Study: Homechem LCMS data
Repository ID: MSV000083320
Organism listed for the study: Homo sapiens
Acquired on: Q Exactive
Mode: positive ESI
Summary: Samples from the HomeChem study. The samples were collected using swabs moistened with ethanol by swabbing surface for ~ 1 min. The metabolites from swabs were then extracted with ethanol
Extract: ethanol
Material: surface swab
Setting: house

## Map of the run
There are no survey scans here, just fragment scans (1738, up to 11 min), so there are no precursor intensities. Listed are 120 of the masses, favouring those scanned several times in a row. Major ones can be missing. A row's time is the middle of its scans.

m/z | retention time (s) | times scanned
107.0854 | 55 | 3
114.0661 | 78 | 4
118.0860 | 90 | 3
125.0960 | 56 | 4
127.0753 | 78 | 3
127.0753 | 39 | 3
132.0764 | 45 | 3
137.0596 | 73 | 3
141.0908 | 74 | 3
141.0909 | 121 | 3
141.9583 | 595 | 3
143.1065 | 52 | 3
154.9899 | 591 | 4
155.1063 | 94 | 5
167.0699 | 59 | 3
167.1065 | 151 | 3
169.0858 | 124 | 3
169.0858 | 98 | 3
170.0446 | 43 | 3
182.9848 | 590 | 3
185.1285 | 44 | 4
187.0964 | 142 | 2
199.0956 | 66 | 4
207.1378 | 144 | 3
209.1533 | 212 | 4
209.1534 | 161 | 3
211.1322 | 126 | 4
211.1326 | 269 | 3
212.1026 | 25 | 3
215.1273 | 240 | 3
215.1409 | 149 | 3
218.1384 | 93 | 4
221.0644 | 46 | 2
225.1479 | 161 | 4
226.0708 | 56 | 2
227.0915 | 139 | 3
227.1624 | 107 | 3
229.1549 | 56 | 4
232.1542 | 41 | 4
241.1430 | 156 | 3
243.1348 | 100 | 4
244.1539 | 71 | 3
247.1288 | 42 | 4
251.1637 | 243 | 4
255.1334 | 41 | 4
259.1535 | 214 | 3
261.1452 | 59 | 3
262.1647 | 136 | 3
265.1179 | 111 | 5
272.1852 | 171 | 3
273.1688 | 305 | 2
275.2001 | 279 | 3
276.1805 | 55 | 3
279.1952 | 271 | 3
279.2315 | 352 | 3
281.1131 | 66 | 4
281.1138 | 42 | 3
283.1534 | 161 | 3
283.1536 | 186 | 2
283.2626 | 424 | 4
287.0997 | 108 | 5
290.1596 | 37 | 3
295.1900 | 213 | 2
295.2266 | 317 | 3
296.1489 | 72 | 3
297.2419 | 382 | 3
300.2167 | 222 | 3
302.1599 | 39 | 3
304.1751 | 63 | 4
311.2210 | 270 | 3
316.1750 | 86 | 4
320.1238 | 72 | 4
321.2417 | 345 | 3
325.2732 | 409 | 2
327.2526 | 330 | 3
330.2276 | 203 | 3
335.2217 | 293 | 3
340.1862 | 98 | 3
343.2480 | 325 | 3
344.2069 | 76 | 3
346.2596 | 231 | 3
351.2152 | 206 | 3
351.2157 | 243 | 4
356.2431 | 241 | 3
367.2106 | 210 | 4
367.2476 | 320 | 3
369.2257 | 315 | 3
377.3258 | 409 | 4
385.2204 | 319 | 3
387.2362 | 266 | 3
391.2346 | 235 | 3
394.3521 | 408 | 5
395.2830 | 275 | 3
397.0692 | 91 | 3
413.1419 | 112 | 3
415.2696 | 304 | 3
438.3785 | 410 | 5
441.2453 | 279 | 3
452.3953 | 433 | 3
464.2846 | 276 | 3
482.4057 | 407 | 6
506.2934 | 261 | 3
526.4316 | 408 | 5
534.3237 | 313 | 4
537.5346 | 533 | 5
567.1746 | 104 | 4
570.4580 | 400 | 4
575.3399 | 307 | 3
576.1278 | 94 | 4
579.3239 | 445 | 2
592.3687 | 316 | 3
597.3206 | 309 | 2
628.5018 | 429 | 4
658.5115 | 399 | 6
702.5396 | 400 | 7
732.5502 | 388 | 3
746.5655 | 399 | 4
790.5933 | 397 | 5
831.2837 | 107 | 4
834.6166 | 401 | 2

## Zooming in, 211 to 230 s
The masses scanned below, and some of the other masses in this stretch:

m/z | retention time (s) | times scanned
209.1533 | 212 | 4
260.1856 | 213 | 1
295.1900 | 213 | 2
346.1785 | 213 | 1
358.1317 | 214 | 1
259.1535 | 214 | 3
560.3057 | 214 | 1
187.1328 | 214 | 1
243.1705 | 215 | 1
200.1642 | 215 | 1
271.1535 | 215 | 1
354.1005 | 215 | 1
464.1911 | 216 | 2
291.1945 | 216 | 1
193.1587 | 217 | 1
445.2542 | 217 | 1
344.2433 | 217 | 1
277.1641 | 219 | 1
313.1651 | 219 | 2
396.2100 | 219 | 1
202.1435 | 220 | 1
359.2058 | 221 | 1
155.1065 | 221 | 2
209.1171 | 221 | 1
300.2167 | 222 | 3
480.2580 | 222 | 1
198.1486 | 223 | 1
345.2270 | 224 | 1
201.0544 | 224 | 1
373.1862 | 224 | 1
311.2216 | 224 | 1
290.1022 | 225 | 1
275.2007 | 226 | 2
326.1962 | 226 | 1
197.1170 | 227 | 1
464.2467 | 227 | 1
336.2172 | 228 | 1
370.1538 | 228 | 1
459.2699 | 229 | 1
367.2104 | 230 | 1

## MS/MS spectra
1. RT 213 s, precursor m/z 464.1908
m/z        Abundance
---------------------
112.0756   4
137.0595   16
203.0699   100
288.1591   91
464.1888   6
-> Ion C23H30NO9+, likely [M+H]+ of C23H29NO9; structure open. (p = 0.99). Class: Organooxygen compounds.
Candidates for C23H29NO9 [M+H]+, with the chance of each: COc1cc(C=CC=CC(=O)N2CCCCC2)ccc1OC1OC(C(=O)O)C(O)C(O)C1O (in silico), p=0.21; COc1ccc(C=CC=CC(=O)N2CCCCC2)cc1OC1OC(C(=O)O)C(O)C(O)C1O (in silico), p=0.03; not listed, p=0.76
Peak formulas, by exact mass: 112.0756 = C6H10NO+; 137.0595 = C8H9O2+; 203.0699 = C12H11O3+; 288.1591 = C17H22NO3+; 464.1888 = precursor

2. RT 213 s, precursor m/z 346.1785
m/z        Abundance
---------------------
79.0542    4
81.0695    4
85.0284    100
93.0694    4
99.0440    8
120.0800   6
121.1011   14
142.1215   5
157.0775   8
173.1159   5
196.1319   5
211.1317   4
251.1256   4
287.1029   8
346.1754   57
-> Low-mass fragments fit 121.1011 C9H13+, 120.0800 C8H10N+, 99.0440 C5H7O2+, 85.0284 C4H5O2+. Tentative formulas, best first: C15H28N3O4S+, score 0.09.

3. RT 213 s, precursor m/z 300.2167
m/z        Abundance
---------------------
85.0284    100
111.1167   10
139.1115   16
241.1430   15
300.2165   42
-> acylcarnitine; CAR 9:1; C16H29NO4; [M+H]+. The chain is known only by its carbons and double bonds.
Peak formulas, by exact mass: 85.0284 = C4H5O2+; 111.1167 = C8H15+; 139.1115 = C9H15O+; 241.1430 = C13H21O4+ (loss of C3H9N); 300.2165 = precursor

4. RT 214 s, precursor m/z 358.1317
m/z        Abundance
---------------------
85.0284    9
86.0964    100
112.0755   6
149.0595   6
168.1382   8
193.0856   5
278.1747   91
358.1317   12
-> Tentatively Desmethyltetrahydropiperine sulfate, O=C(CCCCc1ccc(O)c(OS(=O)(=O)O)c1)N1CCCCC1 or a related isomer (C16H23NO6S, [M+H]+). (p = 0.51).
Candidates for C16H23NO6S [M+H]+, with the chance of each: Desmethyltetrahydropiperine sulfate, O=C(CCCCc1ccc(O)c(OS(=O)(=O)O)c1)N1CCCCC1, p=0.42; O=C(CCCCc1ccc(OS(=O)(=O)O)c(O)c1)N1CCCCC1 (in silico), p=0.04; not listed, p=0.54
Peak formulas, by exact mass: 85.0284 = C4H5O2+; 86.0964 = C5H12N+; 112.0755 = C6H10NO+; 149.0595 = C9H9O2+; 168.1382 = C10H18NO+; 193.0856 = C11H13O3+; 278.1747 = C16H24NO3+ (loss of SO3); 358.1317 = precursor

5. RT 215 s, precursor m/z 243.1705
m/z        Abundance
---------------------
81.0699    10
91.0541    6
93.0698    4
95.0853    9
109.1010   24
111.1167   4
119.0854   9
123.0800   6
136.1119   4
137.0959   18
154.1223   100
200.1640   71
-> Ion C12H23N2O3+, likely [M+H]+ of C12H22N2O3; structure open. (p = 0.82).
Peak formulas, by exact mass: 81.0699 = C6H9+; 91.0541 = C7H7+; 93.0698 = C7H9+; 95.0853 = C7H11+; 109.1010 = C8H13+; 111.1167 = C8H15+; 119.0854 = C9H11+; 123.0800 = C8H11O+; 136.1119 = C9H14N+; 137.0959 = C9H13O+; 154.1223 = C9H16NO+ (loss of C3H7NO2); 200.1640 = C11H22NO2+ (loss of HNCO)

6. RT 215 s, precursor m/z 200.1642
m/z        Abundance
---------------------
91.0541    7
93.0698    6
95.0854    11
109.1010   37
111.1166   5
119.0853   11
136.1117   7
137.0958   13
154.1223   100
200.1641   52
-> Best ion formula, uncertain: C11H22NO2+. (p = 0.78).
Peak formulas, by exact mass: 91.0541 = C7H7+; 93.0698 = C7H9+; 95.0854 = C7H11+; 109.1010 = C8H13+ (loss of C3H9NO2); 111.1166 = C8H15+ (loss of C3H7NO2); 119.0853 = C9H11+; 136.1117 = C9H14N+; 137.0958 = C9H13O+; 154.1223 = C9H16NO+ (loss of C2H6O); 200.1641 = precursor

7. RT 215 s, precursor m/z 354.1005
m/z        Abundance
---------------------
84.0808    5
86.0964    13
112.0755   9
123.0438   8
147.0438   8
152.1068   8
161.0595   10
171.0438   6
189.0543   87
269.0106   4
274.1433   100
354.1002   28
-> Ion C16H20NO6S+, likely [M+H]+ of C16H19NO6S; structure open. (p = 0.99).
Candidates for C16H19NO6S [M+H]+, with the chance of each: O=C(C=CC=Cc1ccc(O)c(OS(=O)(=O)O)c1)N1CCCCC1 (in silico), p=0.08; O=C(C=CC=Cc1ccc(OS(=O)(=O)O)c(O)c1)N1CCCCC1 (in silico), p=0.07; not listed, p=0.85
Peak formulas, by exact mass: 84.0808 = C5H10N+; 86.0964 = C5H12N+; 112.0755 = C6H10NO+; 123.0438 = C7H7O2+; 147.0438 = C9H7O2+; 152.1068 = C9H14NO+; 161.0595 = C10H9O2+; 171.0438 = C11H7O2+; 189.0543 = C11H9O3+; 269.0106 = C11H9O6S+ (loss of C5H11N); 274.1433 = C16H20NO3+ (loss of SO3); 354.1002 = precursor

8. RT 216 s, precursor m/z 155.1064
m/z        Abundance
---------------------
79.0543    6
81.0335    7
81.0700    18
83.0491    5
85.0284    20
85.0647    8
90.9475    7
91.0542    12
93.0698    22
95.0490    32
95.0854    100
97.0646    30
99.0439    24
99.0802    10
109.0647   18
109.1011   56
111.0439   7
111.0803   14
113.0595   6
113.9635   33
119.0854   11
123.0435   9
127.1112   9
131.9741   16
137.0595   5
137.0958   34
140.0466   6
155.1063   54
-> Composition C9H15O2+; not identified further. (p = 1.00).
Peak formulas, by exact mass: 79.0543 = C6H7+ (loss of C3H8O2); 81.0335 = C5H5O+ (loss of C4H10O); 81.0700 = C6H9+ (loss of C3H6O2); 83.0491 = C5H7O+ (loss of C4H8O); 85.0284 = C4H5O2+ (loss of C5H10); 85.0647 = C5H9O+ (loss of C4H6O); 91.0542 = C7H7+; 93.0698 = C7H9+ (loss of C2H6O2); 95.0490 = C6H7O+ (loss of C3H8O); 95.0854 = C7H11+ (loss of C2H4O2); 97.0646 = C6H9O+ (loss of C3H6O); 99.0439 = C5H7O2+ (loss of C4H8); 99.0802 = C6H11O+ (loss of C3H4O); 109.0647 = C7H9O+ (loss of C2H6O); 109.1011 = C8H13+ (loss of CH2O2); 111.0439 = C6H7O2+ (loss of C3H8); 111.0803 = C7H11O+ (loss of C2H4O); 113.0595 = C6H9O2+ (loss of C3H6); 119.0854 = C9H11+ (loss of 2 H2O); 127.1112 = C8H15O+ (loss of CO); 137.0958 = C9H13O+ (loss of H2O); 155.1063 = precursor

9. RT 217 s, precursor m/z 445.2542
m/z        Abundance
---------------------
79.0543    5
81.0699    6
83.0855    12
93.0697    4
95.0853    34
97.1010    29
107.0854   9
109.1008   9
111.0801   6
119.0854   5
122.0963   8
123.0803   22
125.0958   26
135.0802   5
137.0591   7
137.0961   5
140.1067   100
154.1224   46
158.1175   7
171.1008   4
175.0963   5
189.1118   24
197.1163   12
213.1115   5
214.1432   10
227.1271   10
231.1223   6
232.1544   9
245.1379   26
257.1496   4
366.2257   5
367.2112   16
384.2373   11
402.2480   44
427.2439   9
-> Ion C21H37N2O8+, likely [M+H]+ of C21H36N2O8; structure open. (p = 0.93).
Peak formulas, by exact mass: 79.0543 = C6H7+; 81.0699 = C6H9+; 83.0855 = C6H11+; 93.0697 = C7H9+; 95.0853 = C7H11+; 97.1010 = C7H13+; 107.0854 = C8H11+; 109.1008 = C8H13+; 111.0801 = C7H11O+; 119.0854 = C9H11+; 122.0963 = C8H12N+; 123.0803 = C8H11O+; 137.0591 = C8H9O2+; 137.0961 = C9H13O+; 140.1067 = C8H14NO+; 154.1224 = C9H16NO+; 158.1175 = C8H16NO2+; 171.1008 = C9H15O3+; 175.0963 = C8H15O4+; 189.1118 = C9H17O4+; 197.1163 = C11H17O3+; 213.1115 = C11H17O4+; 214.1432 = C11H20NO3+; 227.1271 = C12H19O4+; 231.1223 = C11H19O5+; 232.1544 = C11H22NO4+; 245.1379 = C12H21O5+; 257.1496 = C12H21N2O4+; 366.2257 = C20H32NO5+ (loss of CH5NO3); 367.2112 = C20H31O6+ (loss of CH6N2O2); 384.2373 = C20H34NO6+ (loss of CH3NO2); 402.2480 = C20H36NO7+ (loss of HNCO); 427.2439 = C21H35N2O7+ (loss of H2O)

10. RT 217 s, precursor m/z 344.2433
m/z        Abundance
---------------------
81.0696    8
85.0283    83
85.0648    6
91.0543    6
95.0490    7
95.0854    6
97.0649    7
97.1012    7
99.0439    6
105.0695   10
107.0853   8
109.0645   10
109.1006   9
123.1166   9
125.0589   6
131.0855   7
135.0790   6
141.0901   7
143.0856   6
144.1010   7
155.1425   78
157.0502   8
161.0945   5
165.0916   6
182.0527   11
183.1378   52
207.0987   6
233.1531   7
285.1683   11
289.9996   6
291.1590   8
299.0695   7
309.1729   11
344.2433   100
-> acylcarnitine; CAR 11:1;O; C18H33NO5; [M+H]+. The places of the oxygens and of any double bond are not determined.
Peak formulas, by exact mass: 81.0696 = C6H9+; 85.0283 = C4H5O2+; 85.0648 = C5H9O+; 91.0543 = C7H7+; 95.0490 = C6H7O+; 95.0854 = C7H11+; 97.0649 = C6H9O+; 97.1012 = C7H13+; 99.0439 = C5H7O2+; 105.0695 = C8H9+; 107.0853 = C8H11+; 109.0645 = C7H9O+; 109.1006 = C8H13+; 123.1166 = C9H15+; 125.0589 = C7H9O2+; 131.0855 = C10H11+; 141.0901 = C8H13O2+; 143.0856 = C11H11+; 144.1010 = C7H14NO2+; 155.1425 = C10H19O+; 157.0502 = C7H9O4+; 165.0916 = C10H13O2+; 183.1378 = C11H19O2+; 233.1531 = C15H21O2+; 285.1683 = C15H25O5+ (loss of C3H9N); 344.2433 = precursor

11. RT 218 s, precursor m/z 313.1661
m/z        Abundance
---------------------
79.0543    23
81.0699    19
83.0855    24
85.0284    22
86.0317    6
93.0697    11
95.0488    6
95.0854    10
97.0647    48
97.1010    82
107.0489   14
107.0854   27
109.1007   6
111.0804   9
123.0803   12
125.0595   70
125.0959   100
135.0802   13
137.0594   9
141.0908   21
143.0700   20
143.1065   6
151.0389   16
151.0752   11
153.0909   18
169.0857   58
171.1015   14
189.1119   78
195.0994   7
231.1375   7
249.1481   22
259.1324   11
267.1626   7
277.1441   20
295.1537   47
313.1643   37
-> Best ion formula, uncertain: C16H25O6+. (p = 0.56).
Peak formulas, by exact mass: 79.0543 = C6H7+; 81.0699 = C6H9+; 83.0855 = C6H11+; 85.0284 = C4H5O2+; 93.0697 = C7H9+; 95.0488 = C6H7O+; 95.0854 = C7H11+; 97.0647 = C6H9O+; 97.1010 = C7H13+; 107.0489 = C7H7O+; 107.0854 = C8H11+; 109.1007 = C8H13+; 111.0804 = C7H11O+; 123.0803 = C8H11O+; 125.0595 = C7H9O2+; 137.0594 = C8H9O2+; 141.0908 = C8H13O2+; 143.0700 = C7H11O3+; 143.1065 = C8H15O2+; 151.0389 = C8H7O3+; 151.0752 = C9H11O2+; 153.0909 = C9H13O2+; 169.0857 = C9H13O3+; 171.1015 = C9H15O3+; 189.1119 = C9H17O4+; 231.1375 = C15H19O2+; 249.1481 = C15H21O3+ (loss of CH2O2 + H2O); 259.1324 = C16H19O3+ (loss of 3 H2O); 277.1441 = C16H21O4+ (loss of 2 H2O); 295.1537 = C16H23O5+ (loss of H2O); 313.1643 = precursor

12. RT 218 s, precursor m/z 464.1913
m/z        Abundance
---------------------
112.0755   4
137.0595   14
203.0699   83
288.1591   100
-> Ion C23H30NO9+, likely [M+H]+ of C23H29NO9; structure open. (p = 0.99). Class: Organooxygen compounds.
Candidates for C23H29NO9 [M+H]+, with the chance of each: COc1cc(C=CC=CC(=O)N2CCCCC2)ccc1OC1OC(C(=O)O)C(O)C(O)C1O (in silico), p=0.21; COc1ccc(C=CC=CC(=O)N2CCCCC2)cc1OC1OC(C(=O)O)C(O)C(O)C1O (in silico), p=0.03; not listed, p=0.76
Peak formulas, by exact mass: 112.0755 = C6H10NO+; 137.0595 = C8H9O2+; 203.0699 = C12H11O3+; 288.1591 = C17H22NO3+

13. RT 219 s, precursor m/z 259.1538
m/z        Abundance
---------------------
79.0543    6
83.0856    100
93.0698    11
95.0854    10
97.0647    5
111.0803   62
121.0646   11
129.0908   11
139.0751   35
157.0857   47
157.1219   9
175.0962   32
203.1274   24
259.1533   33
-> Ion C13H23O5+, likely [M+H]+ of C13H22O5; structure open. (p = 0.96).
Peak formulas, by exact mass: 79.0543 = C6H7+; 83.0856 = C6H11+; 93.0698 = C7H9+; 95.0854 = C7H11+; 97.0647 = C6H9O+; 111.0803 = C7H11O+; 121.0646 = C8H9O+; 129.0908 = C7H13O2+; 139.0751 = C8H11O2+; 157.0857 = C8H13O3+; 157.1219 = C9H17O2+; 175.0962 = C8H15O4+ (loss of C5H8O); 203.1274 = C10H19O4+ (loss of C3H4O); 259.1533 = precursor

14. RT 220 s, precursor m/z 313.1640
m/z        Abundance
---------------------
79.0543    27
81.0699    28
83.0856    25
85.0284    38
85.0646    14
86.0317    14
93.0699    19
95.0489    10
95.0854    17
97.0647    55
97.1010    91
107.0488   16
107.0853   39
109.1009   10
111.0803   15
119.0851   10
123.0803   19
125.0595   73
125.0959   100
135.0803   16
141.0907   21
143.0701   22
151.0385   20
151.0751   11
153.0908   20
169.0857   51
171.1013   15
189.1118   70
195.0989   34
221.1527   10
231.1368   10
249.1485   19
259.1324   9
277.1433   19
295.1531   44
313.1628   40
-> Ion C16H25O6+, likely [M+H]+ of C16H24O6; structure open. (p = 0.83).
Peak formulas, by exact mass: 79.0543 = C6H7+; 81.0699 = C6H9+; 83.0856 = C6H11+; 85.0284 = C4H5O2+; 85.0646 = C5H9O+; 93.0699 = C7H9+; 95.0489 = C6H7O+; 95.0854 = C7H11+; 97.0647 = C6H9O+; 97.1010 = C7H13+; 107.0488 = C7H7O+; 107.0853 = C8H11+; 109.1009 = C8H13+; 111.0803 = C7H11O+; 119.0851 = C9H11+; 123.0803 = C8H11O+; 125.0595 = C7H9O2+; 141.0907 = C8H13O2+; 143.0701 = C7H11O3+; 151.0385 = C8H7O3+; 151.0751 = C9H11O2+; 153.0908 = C9H13O2+; 169.0857 = C9H13O3+; 171.1013 = C9H15O3+; 189.1118 = C9H17O4+; 221.1527 = C14H21O2+ (loss of C2H4O4); 231.1368 = C15H19O2+; 249.1485 = C15H21O3+ (loss of CH2O2 + H2O); 259.1324 = C16H19O3+ (loss of 3 H2O); 277.1433 = C16H21O4+ (loss of 2 H2O); 295.1531 = C16H23O5+ (loss of H2O); 313.1628 = precursor

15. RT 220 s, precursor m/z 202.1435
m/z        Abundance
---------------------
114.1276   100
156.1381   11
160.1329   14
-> [M+H]+ of C10H19NO3, probably N-Acetylaminooctanoic acid, CCCCCCC(NC(C)=O)C(=O)O. (p = 0.73). Class: Carboxylic acids and derivatives.
Candidates for C10H19NO3 [M+H]+, with the chance of each: N-Acetylaminooctanoic acid, CCCCCCC(NC(C)=O)C(=O)O, p=0.73; not listed, p=0.27
Peak formulas, by exact mass: 114.1276 = C7H16N+ (loss of C3H4O3); 156.1381 = C9H18NO+ (loss of CH2O2); 160.1329 = C8H18NO2+ (loss of C2H2O)

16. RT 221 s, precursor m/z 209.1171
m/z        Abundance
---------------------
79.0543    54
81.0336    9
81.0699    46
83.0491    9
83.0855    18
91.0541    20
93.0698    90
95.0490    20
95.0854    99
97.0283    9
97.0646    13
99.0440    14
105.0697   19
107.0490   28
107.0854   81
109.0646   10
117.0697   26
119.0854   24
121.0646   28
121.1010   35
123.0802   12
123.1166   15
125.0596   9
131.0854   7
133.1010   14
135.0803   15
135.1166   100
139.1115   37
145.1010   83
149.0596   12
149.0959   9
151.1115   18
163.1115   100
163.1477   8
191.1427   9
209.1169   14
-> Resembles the [M+H]+ spectrum of Dihydroactinidiolide (CC1(C)CCCC2(C)OC(=O)C=C12, m/z 181.1223); the precursor differs by +CO. Likely C12H16O3, observed as [M+H]+. The link is tentative.
Peak formulas, by exact mass: 79.0543 = C6H7+; 81.0336 = C5H5O+; 81.0699 = C6H9+; 83.0491 = C5H7O+; 91.0541 = C7H7+; 93.0698 = C7H9+; 95.0490 = C6H7O+; 95.0854 = C7H11+; 97.0283 = C5H5O2+; 97.0646 = C6H9O+; 105.0697 = C8H9+; 107.0490 = C7H7O+; 107.0854 = C8H11+; 109.0646 = C7H9O+; 117.0697 = C9H9+ (loss of C3H8O3); 119.0854 = C9H11+ (loss of C3H6O3); 121.0646 = C8H9O+ (loss of C4H8O2); 121.1010 = C9H13+ (loss of C3H4O3); 123.0802 = C8H11O+ (loss of C4H6O2); 125.0596 = C7H9O2+ (loss of C5H8O); 135.1166 = C10H15+ (loss of C2H2O3); 145.1010 = C11H13+ (loss of CH2O2 + H2O); 149.0596 = C9H9O2+ (loss of C3H8O); 149.0959 = C10H13O+ (loss of C2H4O2); 163.1115 = C11H15O+ (loss of CH2O2); 209.1169 = precursor

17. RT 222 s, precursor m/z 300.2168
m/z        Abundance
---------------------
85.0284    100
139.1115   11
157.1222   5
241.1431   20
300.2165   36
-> Lipid: CAR 9:1 (C16H29NO4, [M+H]+). Double-bond position and branching are not determined.
Peak formulas, by exact mass: 85.0284 = C4H5O2+; 139.1115 = C9H15O+; 157.1222 = C9H17O2+; 241.1431 = C13H21O4+ (loss of C3H9N); 300.2165 = precursor

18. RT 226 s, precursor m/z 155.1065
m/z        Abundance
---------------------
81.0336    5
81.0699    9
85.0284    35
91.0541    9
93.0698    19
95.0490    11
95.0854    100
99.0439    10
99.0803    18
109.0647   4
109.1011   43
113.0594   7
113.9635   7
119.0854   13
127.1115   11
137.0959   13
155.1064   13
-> Composition C9H15O2+; not identified further. Possibly formed in the source. (p = 1.00).
Peak formulas, by exact mass: 81.0336 = C5H5O+ (loss of C4H10O); 81.0699 = C6H9+ (loss of C3H6O2); 85.0284 = C4H5O2+ (loss of C5H10); 91.0541 = C7H7+; 93.0698 = C7H9+ (loss of C2H6O2); 95.0490 = C6H7O+ (loss of C3H8O); 95.0854 = C7H11+ (loss of C2H4O2); 99.0439 = C5H7O2+ (loss of C4H8); 99.0803 = C6H11O+ (loss of C3H4O); 109.0647 = C7H9O+ (loss of C2H6O); 109.1011 = C8H13+ (loss of CH2O2); 113.0594 = C6H9O2+ (loss of C3H6); 119.0854 = C9H11+ (loss of 2 H2O); 127.1115 = C8H15O+ (loss of CO); 137.0959 = C9H13O+ (loss of H2O); 155.1064 = precursor

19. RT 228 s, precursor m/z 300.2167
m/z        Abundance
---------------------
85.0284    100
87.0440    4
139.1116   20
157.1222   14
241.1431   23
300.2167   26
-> [M+H]+ of CAR 9:1, C16H29NO4 (rule-based lipid annotation).
Peak formulas, by exact mass: 85.0284 = C4H5O2+; 87.0440 = C4H7O2+; 139.1116 = C9H15O+; 157.1222 = C9H17O2+; 241.1431 = C13H21O4+ (loss of C3H9N); 300.2167 = precursor

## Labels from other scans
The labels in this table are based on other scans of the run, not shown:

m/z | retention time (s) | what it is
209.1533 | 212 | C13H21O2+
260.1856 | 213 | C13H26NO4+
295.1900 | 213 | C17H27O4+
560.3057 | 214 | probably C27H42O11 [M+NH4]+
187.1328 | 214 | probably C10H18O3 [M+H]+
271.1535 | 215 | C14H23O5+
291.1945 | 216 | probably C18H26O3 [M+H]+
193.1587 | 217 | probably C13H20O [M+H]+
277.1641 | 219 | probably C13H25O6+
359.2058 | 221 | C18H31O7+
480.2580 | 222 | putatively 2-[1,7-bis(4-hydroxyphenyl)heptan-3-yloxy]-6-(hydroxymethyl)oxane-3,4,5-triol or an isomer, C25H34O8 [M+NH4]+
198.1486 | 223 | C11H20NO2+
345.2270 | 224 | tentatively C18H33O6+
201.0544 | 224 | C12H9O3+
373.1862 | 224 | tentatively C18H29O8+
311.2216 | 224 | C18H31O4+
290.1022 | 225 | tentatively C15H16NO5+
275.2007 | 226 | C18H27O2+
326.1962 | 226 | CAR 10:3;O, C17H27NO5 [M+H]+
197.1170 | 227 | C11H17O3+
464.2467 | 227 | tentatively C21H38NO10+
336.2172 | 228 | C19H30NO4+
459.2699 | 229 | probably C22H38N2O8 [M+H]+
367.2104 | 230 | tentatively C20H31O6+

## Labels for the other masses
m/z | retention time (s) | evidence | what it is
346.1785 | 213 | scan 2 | not assigned
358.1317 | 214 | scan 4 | tentatively Desmethyltetrahydropiperine sulfate or an isomer, C16H23NO6S [M+H]+
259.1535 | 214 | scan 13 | probably C13H22O5 [M+H]+
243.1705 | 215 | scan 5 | probably C12H22N2O3 [M+H]+
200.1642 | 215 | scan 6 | tentatively C11H22NO2+
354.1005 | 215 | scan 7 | probably C16H19NO6S [M+H]+
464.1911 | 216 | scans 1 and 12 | probably C23H29NO9 [M+H]+
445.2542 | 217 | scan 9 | probably C21H36N2O8 [M+H]+
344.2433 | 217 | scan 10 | CAR 11:1;O, C18H33NO5 [M+H]+
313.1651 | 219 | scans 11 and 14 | probably C16H24O6 [M+H]+
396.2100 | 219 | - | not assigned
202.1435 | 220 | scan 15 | likely N-Acetylaminooctanoic acid, C10H19NO3 [M+H]+
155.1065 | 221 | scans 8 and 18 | C9H15O2+
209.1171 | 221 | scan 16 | probably C12H16O3 [M+H]+
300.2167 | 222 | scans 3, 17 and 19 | CAR 9:1, C16H29NO4 [M+H]+
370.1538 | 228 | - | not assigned